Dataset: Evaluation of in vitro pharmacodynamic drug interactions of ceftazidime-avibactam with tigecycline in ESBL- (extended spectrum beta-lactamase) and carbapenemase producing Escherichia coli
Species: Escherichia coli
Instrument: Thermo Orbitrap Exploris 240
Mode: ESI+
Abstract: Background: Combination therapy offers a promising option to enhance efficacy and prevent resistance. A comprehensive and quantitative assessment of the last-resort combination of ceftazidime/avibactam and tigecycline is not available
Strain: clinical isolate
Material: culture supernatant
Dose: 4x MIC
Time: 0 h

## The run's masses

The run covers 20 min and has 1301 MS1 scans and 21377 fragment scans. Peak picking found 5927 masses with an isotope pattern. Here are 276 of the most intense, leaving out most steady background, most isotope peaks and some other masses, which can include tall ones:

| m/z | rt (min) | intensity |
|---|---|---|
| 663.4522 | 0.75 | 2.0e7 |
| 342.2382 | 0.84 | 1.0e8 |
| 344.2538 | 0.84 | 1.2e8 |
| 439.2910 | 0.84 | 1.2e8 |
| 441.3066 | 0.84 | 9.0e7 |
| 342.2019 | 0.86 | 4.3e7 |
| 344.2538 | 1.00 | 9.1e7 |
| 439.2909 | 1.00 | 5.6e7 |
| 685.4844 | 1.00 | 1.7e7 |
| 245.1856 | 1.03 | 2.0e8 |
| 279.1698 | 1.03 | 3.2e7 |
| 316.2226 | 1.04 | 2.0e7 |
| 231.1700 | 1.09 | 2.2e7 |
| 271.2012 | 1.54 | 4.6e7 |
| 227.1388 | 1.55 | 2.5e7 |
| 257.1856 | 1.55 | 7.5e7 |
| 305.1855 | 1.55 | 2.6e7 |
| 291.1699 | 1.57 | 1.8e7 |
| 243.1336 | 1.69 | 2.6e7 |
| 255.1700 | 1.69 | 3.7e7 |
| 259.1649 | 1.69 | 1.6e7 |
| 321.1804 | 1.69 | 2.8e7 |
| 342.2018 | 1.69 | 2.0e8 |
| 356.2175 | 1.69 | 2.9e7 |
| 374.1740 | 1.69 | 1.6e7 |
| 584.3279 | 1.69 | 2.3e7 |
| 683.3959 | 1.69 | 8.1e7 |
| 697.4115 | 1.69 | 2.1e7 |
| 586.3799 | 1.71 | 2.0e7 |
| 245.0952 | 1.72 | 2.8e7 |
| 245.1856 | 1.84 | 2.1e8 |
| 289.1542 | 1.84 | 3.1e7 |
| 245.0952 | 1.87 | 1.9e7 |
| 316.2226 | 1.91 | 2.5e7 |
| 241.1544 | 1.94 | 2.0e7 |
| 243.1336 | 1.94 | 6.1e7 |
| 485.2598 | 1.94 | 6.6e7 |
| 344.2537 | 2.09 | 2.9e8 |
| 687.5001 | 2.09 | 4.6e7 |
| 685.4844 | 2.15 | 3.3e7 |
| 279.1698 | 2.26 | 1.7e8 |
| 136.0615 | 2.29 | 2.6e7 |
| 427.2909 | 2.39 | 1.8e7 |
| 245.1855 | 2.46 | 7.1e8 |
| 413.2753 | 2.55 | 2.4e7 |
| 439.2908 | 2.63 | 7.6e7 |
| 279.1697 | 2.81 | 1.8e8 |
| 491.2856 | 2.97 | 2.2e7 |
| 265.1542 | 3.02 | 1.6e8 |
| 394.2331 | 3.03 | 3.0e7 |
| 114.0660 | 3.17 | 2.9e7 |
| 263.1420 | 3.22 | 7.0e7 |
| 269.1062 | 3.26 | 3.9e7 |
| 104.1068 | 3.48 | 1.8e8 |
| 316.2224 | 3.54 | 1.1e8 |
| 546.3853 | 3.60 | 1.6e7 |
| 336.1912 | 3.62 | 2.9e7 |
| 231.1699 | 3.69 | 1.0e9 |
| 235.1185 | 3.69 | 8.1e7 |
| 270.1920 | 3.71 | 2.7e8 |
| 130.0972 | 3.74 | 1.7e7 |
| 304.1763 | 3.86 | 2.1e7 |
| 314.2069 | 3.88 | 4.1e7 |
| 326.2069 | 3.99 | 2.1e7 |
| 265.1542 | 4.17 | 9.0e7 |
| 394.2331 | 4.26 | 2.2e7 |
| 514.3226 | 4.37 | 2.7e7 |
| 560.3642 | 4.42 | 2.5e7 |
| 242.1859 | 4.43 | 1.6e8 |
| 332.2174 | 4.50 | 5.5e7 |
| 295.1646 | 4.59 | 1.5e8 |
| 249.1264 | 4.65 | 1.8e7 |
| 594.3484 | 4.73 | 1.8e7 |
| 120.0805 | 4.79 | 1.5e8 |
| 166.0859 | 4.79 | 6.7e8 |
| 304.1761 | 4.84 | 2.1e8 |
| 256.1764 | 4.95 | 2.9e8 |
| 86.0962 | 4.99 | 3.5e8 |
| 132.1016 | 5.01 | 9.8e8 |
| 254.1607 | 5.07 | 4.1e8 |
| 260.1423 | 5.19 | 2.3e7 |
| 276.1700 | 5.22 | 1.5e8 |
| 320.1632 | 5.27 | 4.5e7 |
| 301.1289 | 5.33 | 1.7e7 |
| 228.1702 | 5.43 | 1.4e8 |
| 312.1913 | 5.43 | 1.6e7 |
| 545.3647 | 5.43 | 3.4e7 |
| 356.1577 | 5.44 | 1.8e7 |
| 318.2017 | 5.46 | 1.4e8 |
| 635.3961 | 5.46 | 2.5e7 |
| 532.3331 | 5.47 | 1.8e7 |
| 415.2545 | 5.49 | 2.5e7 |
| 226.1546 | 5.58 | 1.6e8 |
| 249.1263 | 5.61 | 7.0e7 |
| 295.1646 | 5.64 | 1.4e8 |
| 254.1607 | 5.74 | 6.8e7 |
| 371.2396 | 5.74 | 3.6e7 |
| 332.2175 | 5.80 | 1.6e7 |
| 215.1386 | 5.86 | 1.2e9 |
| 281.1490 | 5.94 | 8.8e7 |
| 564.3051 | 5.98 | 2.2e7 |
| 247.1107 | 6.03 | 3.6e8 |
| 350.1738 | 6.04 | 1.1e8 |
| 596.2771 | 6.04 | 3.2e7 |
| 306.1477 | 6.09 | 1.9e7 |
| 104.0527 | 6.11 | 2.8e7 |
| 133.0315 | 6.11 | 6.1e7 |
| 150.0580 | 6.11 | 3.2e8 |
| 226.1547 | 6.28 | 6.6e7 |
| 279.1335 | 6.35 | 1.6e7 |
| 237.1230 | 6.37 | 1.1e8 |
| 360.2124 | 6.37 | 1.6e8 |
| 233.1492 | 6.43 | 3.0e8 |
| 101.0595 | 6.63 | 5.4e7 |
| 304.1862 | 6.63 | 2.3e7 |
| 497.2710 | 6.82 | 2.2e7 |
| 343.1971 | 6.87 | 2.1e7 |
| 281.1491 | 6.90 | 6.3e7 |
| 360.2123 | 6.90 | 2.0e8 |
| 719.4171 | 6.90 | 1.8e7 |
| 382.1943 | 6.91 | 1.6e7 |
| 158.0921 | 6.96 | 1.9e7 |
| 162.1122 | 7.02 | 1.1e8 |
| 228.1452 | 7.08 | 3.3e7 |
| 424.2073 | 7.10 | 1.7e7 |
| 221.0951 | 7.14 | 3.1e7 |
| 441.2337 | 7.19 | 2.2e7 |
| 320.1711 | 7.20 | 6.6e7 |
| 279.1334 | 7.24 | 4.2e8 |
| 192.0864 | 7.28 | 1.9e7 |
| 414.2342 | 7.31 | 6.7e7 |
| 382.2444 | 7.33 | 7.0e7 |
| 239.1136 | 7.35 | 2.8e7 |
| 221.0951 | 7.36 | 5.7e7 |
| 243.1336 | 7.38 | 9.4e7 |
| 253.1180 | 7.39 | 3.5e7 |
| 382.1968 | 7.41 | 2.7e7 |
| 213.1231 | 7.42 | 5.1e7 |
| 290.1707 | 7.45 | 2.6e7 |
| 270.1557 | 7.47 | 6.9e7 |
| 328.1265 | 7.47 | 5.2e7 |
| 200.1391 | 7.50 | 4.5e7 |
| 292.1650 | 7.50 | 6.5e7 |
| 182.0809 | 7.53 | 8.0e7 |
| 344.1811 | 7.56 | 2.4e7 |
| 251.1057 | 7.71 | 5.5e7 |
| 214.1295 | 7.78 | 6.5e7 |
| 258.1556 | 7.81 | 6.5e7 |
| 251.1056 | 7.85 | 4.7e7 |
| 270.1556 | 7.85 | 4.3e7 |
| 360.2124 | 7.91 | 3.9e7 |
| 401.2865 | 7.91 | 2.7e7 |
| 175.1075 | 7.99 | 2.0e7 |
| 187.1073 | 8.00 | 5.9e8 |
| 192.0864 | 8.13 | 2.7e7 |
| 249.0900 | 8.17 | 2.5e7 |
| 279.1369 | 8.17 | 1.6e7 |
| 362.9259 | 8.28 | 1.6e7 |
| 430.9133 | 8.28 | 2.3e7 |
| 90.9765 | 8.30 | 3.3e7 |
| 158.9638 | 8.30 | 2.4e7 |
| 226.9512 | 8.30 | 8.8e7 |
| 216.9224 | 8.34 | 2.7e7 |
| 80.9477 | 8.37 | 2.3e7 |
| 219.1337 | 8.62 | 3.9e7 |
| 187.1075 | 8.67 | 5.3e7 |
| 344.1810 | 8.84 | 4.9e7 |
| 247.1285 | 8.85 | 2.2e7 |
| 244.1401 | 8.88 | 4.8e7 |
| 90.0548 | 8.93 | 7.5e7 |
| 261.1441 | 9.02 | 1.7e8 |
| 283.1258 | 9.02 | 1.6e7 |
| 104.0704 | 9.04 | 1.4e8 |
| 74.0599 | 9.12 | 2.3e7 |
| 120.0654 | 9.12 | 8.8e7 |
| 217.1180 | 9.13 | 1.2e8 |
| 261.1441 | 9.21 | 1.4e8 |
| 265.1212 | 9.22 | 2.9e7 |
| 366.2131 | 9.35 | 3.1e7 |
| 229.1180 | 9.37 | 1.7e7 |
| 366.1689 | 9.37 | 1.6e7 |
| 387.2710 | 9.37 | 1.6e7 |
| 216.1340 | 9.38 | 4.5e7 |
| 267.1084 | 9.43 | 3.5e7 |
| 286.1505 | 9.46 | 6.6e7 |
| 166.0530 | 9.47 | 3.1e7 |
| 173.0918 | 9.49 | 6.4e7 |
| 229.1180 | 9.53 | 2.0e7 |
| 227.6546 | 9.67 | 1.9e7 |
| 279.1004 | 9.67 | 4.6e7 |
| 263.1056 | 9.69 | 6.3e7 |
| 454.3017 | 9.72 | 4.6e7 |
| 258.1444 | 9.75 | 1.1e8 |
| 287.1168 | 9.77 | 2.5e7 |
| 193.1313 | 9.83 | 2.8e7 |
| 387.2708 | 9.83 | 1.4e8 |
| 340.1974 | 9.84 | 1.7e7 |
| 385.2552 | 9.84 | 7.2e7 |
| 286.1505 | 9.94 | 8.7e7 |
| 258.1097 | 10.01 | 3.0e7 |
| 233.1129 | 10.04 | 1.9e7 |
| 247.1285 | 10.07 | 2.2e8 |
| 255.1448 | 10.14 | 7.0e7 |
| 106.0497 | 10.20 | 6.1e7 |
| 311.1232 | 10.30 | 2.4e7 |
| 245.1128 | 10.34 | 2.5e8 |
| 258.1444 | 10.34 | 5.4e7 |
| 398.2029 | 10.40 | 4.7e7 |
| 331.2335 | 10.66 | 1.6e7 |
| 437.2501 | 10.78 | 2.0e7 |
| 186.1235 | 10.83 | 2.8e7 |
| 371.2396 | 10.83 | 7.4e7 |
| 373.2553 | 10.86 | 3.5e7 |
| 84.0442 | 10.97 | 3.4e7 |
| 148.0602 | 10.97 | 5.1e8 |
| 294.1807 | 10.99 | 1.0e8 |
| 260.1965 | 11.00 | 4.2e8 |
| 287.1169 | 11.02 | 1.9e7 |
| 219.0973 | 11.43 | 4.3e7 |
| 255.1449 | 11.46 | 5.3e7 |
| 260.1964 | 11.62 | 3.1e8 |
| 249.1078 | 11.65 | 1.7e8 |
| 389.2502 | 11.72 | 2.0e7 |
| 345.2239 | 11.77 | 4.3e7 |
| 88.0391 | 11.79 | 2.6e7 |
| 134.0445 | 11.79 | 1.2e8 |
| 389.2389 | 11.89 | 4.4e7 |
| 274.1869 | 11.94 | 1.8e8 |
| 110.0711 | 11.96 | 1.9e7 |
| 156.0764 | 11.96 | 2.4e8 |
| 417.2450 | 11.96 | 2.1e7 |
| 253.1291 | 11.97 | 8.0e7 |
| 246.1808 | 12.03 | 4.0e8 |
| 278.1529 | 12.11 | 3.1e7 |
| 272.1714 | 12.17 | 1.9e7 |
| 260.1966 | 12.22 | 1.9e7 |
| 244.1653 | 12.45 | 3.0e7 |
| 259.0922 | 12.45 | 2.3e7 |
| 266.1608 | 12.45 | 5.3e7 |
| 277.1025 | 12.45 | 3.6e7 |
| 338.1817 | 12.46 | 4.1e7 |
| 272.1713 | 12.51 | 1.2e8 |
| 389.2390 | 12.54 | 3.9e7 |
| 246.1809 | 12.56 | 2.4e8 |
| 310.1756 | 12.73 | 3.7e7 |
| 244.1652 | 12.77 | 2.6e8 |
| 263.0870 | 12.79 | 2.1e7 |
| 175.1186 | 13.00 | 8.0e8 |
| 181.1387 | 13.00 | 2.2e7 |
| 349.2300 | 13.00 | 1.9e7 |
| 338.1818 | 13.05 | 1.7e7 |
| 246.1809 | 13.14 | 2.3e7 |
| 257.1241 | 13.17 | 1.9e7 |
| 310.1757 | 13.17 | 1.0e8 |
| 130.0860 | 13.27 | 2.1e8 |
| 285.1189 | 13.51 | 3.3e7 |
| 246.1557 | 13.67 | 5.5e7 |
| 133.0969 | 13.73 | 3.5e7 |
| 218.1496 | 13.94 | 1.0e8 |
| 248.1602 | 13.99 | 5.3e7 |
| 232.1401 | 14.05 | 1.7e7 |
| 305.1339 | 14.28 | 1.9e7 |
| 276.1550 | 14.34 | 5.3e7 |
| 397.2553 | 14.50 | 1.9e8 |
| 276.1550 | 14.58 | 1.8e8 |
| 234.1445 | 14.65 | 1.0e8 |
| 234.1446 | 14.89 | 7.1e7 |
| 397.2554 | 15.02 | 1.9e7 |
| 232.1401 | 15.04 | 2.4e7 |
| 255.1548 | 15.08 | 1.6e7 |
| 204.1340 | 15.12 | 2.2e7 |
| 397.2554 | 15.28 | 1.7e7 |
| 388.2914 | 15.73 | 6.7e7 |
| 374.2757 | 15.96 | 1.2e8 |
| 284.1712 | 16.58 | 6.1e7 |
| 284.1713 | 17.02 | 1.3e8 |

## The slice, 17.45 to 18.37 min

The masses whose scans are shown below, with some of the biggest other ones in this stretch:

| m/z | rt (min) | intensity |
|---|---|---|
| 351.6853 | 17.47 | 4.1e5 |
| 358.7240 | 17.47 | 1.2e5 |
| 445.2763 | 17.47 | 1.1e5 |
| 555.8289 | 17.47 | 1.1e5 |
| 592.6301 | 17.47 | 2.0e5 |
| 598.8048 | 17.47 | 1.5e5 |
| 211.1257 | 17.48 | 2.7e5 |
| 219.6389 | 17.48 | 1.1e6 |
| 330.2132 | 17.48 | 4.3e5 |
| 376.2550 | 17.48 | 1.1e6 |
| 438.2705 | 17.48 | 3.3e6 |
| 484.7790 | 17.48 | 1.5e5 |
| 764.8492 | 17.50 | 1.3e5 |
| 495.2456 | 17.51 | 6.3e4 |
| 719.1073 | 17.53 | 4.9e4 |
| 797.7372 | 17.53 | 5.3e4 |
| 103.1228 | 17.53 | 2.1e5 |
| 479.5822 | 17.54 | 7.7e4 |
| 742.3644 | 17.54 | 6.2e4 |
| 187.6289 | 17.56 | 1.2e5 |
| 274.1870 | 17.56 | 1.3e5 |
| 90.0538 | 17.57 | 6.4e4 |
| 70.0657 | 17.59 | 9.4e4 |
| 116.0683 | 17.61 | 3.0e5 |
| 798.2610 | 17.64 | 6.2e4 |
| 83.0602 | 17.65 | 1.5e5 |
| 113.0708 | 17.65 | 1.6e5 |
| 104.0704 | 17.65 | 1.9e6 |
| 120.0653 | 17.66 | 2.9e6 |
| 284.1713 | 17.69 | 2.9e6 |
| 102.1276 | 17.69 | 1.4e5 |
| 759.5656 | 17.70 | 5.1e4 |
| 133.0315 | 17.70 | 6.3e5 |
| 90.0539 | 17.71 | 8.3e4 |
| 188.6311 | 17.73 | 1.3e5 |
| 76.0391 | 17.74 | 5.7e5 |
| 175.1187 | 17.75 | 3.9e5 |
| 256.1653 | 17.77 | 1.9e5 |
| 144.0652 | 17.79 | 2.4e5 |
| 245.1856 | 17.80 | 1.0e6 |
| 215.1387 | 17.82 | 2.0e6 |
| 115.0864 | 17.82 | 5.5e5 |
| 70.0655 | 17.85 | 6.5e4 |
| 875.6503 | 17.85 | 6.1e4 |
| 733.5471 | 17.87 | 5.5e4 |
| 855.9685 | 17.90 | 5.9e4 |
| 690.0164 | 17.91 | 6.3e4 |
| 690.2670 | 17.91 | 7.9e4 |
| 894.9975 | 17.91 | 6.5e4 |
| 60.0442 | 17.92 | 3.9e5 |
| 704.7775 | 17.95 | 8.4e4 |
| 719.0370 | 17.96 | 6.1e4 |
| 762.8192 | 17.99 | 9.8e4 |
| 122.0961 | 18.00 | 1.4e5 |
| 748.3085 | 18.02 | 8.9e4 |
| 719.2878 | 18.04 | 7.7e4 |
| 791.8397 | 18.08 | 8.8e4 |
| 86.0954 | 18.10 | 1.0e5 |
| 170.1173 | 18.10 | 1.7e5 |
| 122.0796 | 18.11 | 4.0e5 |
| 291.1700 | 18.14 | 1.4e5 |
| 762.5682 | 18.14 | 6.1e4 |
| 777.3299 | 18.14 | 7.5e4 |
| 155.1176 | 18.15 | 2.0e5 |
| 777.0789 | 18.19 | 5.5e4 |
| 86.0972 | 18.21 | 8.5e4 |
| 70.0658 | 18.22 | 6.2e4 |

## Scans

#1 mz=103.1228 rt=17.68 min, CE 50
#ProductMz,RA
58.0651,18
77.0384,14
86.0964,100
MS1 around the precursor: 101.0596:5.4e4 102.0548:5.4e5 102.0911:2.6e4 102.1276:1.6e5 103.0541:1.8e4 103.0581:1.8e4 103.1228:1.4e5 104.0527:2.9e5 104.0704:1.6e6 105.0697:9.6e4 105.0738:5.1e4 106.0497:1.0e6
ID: [M+H]+ of C5H14N2, probably Cadaverine, NCCCCCN. (p = 0.84). Likely class: Organonitrogen compounds.
Structure candidates for C5H14N2 [M+H]+, most likely first: Cadaverine, NCCCCCN: 0.84; not listed: 0.16

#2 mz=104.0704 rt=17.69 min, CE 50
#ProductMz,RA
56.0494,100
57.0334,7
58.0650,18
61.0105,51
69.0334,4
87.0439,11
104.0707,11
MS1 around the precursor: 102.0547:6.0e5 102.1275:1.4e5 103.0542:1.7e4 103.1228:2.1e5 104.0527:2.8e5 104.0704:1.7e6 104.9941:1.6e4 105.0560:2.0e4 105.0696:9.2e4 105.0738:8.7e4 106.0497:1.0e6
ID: Ion C4H10NO2+, likely [M+H]+ of C4H9NO2; structure open. (p = 0.86).
Structure candidates for C4H9NO2 [M+H]+, most likely first: (3-aminooxetan-3-yl)methanol, NC1(CO)COC1: 0.11; not listed: 0.89

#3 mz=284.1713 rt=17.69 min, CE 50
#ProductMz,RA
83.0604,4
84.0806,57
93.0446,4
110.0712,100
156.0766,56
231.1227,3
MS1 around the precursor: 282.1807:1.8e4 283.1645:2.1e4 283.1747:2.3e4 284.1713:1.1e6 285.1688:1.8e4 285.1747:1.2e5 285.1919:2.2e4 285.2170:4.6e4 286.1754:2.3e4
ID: Likely lysylhistidine, NCCCCC(N)C(=O)NC(Cc1cnc[nH]1)C(=O)O or a close isomer (C12H21N5O3, [M+H]+). (p = 0.72) Likely class: Carboxylic acids and derivatives.

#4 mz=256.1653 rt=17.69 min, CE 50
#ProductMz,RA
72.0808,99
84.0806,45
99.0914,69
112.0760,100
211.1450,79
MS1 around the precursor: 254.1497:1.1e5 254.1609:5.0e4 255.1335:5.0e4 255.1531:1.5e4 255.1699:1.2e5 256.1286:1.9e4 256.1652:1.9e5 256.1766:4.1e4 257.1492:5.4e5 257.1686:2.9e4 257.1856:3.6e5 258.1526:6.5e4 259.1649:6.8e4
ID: Tentative composition C12H22N3O3+. (p = 0.58)

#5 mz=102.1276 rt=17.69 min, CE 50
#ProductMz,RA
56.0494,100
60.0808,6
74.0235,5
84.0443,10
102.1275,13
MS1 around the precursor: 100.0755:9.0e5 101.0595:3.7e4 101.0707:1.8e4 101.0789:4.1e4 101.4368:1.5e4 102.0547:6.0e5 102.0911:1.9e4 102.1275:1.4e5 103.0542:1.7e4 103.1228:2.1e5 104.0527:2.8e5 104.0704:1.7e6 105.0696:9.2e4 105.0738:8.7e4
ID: The ion is C6H16N+. The spectrum may be mixed.

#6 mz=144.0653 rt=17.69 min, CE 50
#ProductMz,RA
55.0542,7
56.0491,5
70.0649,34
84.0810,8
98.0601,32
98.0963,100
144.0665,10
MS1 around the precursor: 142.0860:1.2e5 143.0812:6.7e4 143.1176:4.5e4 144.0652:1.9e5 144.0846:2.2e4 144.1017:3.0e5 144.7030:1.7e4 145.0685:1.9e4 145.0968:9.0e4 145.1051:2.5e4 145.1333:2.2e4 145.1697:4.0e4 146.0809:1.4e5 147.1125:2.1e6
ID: Ion C6H10NO3+, likely [M+H]+ of C6H9NO3; structure open. The spectrum may be mixed.

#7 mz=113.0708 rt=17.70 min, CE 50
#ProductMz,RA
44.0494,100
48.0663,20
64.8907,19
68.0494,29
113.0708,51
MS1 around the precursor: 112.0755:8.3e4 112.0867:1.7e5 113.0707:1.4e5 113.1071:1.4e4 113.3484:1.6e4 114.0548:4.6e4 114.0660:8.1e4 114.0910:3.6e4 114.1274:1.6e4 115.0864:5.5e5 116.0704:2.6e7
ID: Ion C5H9N2O+, likely [M+H]+ of C5H8N2O; structure open. (p = 0.71)

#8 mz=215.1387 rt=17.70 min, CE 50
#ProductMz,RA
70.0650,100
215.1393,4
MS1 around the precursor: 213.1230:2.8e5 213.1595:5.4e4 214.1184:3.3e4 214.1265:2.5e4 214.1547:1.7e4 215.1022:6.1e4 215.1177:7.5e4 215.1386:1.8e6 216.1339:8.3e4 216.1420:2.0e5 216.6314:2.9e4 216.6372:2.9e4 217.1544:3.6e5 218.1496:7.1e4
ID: Likely H-Pro-Val-OH, CC(C)C(NC(=O)C1CCCN1)C(=O)O or a close isomer (C10H18N2O3, [M+H]+). (p = 0.78) Likely class: Carboxylic acids and derivatives.

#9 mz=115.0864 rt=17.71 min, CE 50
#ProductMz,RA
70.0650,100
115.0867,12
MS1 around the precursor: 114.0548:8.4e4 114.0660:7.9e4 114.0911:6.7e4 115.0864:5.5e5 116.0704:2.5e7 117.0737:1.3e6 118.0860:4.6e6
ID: The ion is C5H11N2O+. (p = 1.00) Likely class: Carboxylic acids and derivatives.

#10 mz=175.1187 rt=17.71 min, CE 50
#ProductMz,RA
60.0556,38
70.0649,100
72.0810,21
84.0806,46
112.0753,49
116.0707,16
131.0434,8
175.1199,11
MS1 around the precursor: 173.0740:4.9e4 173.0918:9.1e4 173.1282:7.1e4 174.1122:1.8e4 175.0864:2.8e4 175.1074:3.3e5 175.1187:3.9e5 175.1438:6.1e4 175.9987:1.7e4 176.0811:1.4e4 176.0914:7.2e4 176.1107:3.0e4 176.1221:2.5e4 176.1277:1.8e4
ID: [M+H]+ of C6H14N4O2, probably Arginine, NC(N)=NCCCC(N)C(=O)O. (p = 0.79) Likely class: Carboxylic acids and derivatives. The spectrum may be mixed.
Structure candidates for C6H14N4O2 [M+H]+, most likely first: Arginine, NC(N)=NCCCC(N)C(=O)O: 0.79; not listed: 0.21

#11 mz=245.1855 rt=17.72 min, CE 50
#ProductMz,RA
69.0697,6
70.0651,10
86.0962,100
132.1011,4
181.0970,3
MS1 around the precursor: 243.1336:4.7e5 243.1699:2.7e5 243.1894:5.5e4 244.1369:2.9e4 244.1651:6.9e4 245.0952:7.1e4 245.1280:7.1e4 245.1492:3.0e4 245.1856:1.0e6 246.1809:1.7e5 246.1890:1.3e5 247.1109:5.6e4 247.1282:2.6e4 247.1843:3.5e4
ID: [M+H]+ of C12H24N2O3; a weak lead is H-Leu-Ile-OH, CCC(C)C(NC(=O)C(N)CC(C)C)C(=O)O or something close to it. (p = 0.57) Likely class: Carboxylic acids and derivatives.

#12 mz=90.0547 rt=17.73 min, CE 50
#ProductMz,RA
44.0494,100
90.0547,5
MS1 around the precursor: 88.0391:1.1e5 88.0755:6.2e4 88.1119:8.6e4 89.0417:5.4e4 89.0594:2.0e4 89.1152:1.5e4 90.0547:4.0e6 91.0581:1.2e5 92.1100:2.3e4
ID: Tentatively Alanine, CC(N)C(=O)O (C3H7NO2, [M+H]+). (p = 0.51). Likely class: Carboxylic acids and derivatives.
Structure candidates for C3H7NO2 [M+H]+, most likely first: Alanine, CC(N)C(=O)O: 0.51; Sarcosine, CNCC(=O)O: 0.13; not listed: 0.36

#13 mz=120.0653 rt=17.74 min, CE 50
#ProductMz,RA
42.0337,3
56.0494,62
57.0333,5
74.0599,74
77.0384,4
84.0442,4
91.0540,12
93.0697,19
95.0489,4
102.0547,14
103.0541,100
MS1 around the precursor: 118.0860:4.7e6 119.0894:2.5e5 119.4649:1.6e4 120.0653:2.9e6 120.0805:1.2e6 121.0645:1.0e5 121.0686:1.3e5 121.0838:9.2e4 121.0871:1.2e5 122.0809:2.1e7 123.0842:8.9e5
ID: The ion is C4H10NO3+. (p = 1.00) Likely class: Carboxylic acids and derivatives.

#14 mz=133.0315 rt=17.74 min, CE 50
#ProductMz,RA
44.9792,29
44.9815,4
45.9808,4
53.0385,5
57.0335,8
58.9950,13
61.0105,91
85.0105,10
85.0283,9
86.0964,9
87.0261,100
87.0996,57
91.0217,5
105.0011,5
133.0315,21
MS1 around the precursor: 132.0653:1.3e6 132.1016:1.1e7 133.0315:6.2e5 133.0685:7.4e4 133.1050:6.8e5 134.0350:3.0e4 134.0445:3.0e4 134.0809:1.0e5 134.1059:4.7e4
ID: Ion C5H9O2S+, likely [M+H]+ of C5H8O2S; structure open. (p = 0.73) The spectrum may be mixed.
Structure candidates for C5H8O2S [M+H]+, most likely first: 3-methylsulfanyloxolan-2-one, CSC1CCOC1=O: 0.19; not listed: 0.81

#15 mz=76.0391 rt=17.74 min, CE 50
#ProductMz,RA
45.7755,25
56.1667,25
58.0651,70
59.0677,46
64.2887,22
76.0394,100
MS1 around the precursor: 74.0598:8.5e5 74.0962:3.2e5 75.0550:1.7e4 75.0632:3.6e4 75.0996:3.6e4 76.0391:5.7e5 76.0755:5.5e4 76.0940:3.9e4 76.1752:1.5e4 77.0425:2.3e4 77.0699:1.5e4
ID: Tentative composition C2H6NO2+. Much of the strong signal is not assigned to this ion.

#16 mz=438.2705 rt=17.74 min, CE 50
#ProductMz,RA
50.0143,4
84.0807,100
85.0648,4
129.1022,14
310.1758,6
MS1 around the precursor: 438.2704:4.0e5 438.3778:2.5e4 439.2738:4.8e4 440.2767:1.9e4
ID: Ion C21H36N5O5+, likely [M+H]+ of C21H35N5O5; structure open. (p = 0.99).
Structure candidates for C21H35N5O5 [M+H]+, most likely first: Lysyl-tyrosyl-lysine acetate, NCCCCC(N)C(=O)NC(Cc1ccc(O)cc1)C(=O)NC(CCCCN)C(=O)O: 0.28; Lys-Lys-Tyr, NCCCCC(N)C(=O)NC(CCCCN)C(=O)NC(Cc1ccc(O)cc1)C(=O)O: 0.24; not listed: 0.48

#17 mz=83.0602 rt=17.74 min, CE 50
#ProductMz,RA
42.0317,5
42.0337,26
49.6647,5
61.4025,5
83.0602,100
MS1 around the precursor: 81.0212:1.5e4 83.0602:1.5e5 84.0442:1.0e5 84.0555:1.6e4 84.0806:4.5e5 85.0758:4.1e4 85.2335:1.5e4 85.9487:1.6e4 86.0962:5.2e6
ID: The ion is C4H7N2+. This scan alone may not settle the call. (p = 0.98)

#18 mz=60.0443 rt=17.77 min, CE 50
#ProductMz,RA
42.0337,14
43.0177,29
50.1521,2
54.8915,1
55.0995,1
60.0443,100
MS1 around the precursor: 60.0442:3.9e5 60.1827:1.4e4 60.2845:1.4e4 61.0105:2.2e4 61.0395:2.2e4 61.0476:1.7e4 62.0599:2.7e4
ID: The ion is C2H6NO+. (p = 1.00).
Structure candidates for C2H5NO [M+H]+, most likely first: N-Methylformamide, CNC=O: 0.05; Aminoacetaldehyde, NCC=O: 0.05; Acetamide, CC(N)=O: 0.04; not listed: 0.86

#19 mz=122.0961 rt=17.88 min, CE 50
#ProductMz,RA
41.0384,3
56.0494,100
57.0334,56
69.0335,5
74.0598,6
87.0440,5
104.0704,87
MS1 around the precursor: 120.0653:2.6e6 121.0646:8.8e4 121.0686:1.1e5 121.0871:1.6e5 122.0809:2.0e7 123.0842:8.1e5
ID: The ion is C8H12N+. The spectrum may be mixed.

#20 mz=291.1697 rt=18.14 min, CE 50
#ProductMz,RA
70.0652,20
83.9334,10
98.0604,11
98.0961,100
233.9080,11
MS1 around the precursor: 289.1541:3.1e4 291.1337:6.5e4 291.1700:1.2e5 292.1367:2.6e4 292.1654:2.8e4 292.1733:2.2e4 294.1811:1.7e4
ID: [M+H]+ of C16H22N2O3; a weak lead is ethyl piperidinoacetylaminobenzoate, CCOC(=O)c1ccc(NC(=O)CN2CCCCC2)cc1 or something close to it. (p = 0.52). Likely class: Benzene and substituted derivatives.
Structure candidates for C16H22N2O3 [M+H]+, most likely first: ethyl piperidinoacetylaminobenzoate, CCOC(=O)c1ccc(NC(=O)CN2CCCCC2)cc1: 0.41; CN1CCCCC1C(=O)NC(Cc1ccccc1)C(=O)O: 0.05; not listed: 0.54

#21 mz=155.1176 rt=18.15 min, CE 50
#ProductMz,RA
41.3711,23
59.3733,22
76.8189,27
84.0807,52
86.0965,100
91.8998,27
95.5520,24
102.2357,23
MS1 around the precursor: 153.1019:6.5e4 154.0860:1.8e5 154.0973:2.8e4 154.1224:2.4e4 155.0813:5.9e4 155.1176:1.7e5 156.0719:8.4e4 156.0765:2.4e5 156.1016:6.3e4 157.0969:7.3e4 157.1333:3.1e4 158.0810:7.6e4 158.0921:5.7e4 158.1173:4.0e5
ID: Ion C8H15N2O+, likely [M+H]+ of C8H14N2O; structure open. (p = 0.81)

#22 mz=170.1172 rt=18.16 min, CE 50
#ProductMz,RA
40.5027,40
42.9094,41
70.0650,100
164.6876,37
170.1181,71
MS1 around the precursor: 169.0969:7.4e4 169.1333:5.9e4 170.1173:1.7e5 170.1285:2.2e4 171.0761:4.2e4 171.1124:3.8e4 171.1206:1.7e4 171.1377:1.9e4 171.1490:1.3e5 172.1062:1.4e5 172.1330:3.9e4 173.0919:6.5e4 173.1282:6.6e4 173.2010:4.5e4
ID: The ion is C9H16NO2+.

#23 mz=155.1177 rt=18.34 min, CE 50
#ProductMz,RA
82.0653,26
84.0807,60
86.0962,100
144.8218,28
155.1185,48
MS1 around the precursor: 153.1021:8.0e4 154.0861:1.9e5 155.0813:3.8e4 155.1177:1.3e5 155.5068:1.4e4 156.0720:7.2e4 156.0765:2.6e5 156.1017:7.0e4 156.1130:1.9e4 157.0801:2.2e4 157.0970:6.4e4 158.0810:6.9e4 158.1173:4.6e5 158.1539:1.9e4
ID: Ion C8H15N2O+, likely [M+H]+ of C8H14N2O; structure open. (p = 0.89)

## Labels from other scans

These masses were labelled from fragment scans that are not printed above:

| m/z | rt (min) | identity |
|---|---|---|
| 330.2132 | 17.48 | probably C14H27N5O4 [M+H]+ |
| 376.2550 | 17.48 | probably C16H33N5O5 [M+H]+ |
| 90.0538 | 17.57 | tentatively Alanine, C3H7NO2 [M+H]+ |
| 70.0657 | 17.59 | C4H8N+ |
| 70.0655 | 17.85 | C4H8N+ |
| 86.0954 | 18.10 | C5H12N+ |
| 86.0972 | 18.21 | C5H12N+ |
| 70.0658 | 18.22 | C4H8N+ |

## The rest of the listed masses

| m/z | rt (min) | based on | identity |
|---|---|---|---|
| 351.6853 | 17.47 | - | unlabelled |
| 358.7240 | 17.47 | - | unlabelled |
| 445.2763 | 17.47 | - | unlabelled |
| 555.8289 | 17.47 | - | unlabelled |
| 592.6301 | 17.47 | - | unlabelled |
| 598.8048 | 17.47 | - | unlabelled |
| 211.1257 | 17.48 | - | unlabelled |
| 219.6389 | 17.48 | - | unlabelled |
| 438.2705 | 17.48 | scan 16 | probably C21H35N5O5 [M+H]+ |
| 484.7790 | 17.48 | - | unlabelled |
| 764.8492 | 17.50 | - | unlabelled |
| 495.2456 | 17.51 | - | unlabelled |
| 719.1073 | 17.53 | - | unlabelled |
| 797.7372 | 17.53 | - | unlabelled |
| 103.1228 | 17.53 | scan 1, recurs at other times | likely Cadaverine, C5H14N2 [M+H]+ (perhaps background, or a peak's tail) |
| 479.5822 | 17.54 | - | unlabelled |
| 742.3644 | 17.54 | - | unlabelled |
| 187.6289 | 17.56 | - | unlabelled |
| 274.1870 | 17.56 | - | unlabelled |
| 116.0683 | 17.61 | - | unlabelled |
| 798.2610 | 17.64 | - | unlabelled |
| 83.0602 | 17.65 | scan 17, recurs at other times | probably C4H7N2+ (perhaps background, or a peak's tail) |
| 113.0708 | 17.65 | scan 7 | probably C5H8N2O [M+H]+ |
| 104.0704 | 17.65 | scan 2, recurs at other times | probably C4H9NO2 [M+H]+ (perhaps background, or a peak's tail) |
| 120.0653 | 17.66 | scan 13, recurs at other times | C4H10NO3+ (perhaps background, or a peak's tail) |
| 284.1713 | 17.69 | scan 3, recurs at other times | likely lysylhistidine or an isomer, C12H21N5O3 [M+H]+ (perhaps background, or a peak's tail) |
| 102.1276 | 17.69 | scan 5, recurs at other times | probably C6H16N+ (the spectrum may be mixed) (perhaps background, or a peak's tail) |
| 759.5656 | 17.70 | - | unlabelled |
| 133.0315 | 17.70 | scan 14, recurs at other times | probably C5H8O2S [M+H]+ (the spectrum may be mixed) (perhaps background, or a peak's tail) |
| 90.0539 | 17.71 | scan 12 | tentatively Alanine, C3H7NO2 [M+H]+ |
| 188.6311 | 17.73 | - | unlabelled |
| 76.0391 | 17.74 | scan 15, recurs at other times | tentatively C2H6NO2+ (the spectrum may be mixed) (perhaps background, or a peak's tail) |
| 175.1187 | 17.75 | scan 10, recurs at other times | likely Arginine, C6H14N4O2 [M+H]+ (the spectrum may be mixed) (perhaps background, or a peak's tail) |
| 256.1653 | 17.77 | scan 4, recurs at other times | tentatively C12H22N3O3+ (perhaps background, or a peak's tail) |
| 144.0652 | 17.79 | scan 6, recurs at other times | probably C6H9NO3 [M+H]+ (the spectrum may be mixed) (perhaps background, or a peak's tail) |
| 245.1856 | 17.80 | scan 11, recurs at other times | tentatively H-Leu-Ile-OH or an isomer, C12H24N2O3 [M+H]+ (perhaps background, or a peak's tail) |
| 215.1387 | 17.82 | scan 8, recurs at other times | likely H-Pro-Val-OH or an isomer, C10H18N2O3 [M+H]+ (perhaps background, or a peak's tail) |
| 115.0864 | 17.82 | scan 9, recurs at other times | C5H11N2O+ (perhaps background, or a peak's tail) |
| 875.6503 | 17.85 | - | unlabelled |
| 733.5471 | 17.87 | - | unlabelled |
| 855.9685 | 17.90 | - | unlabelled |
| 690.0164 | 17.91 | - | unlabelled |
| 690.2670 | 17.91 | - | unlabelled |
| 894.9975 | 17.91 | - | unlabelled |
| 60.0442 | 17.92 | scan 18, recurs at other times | C2H6NO+ (perhaps background, or a peak's tail) |
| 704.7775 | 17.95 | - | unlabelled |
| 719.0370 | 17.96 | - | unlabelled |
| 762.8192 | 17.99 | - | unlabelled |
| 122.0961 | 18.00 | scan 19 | probably C8H12N+ (the spectrum may be mixed) |
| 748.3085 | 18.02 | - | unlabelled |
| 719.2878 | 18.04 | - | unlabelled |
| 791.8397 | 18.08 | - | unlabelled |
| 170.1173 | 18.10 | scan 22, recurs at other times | probably C9H16NO2+ (perhaps background, or a peak's tail) |
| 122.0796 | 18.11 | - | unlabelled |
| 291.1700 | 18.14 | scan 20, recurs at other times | tentatively ethyl piperidinoacetylaminobenzoate or an isomer, C16H22N2O3 [M+H]+ (perhaps background, or a peak's tail) |
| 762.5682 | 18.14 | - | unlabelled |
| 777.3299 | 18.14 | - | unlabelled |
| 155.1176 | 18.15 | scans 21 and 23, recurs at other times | probably C8H14N2O [M+H]+ (perhaps background, or a peak's tail) |
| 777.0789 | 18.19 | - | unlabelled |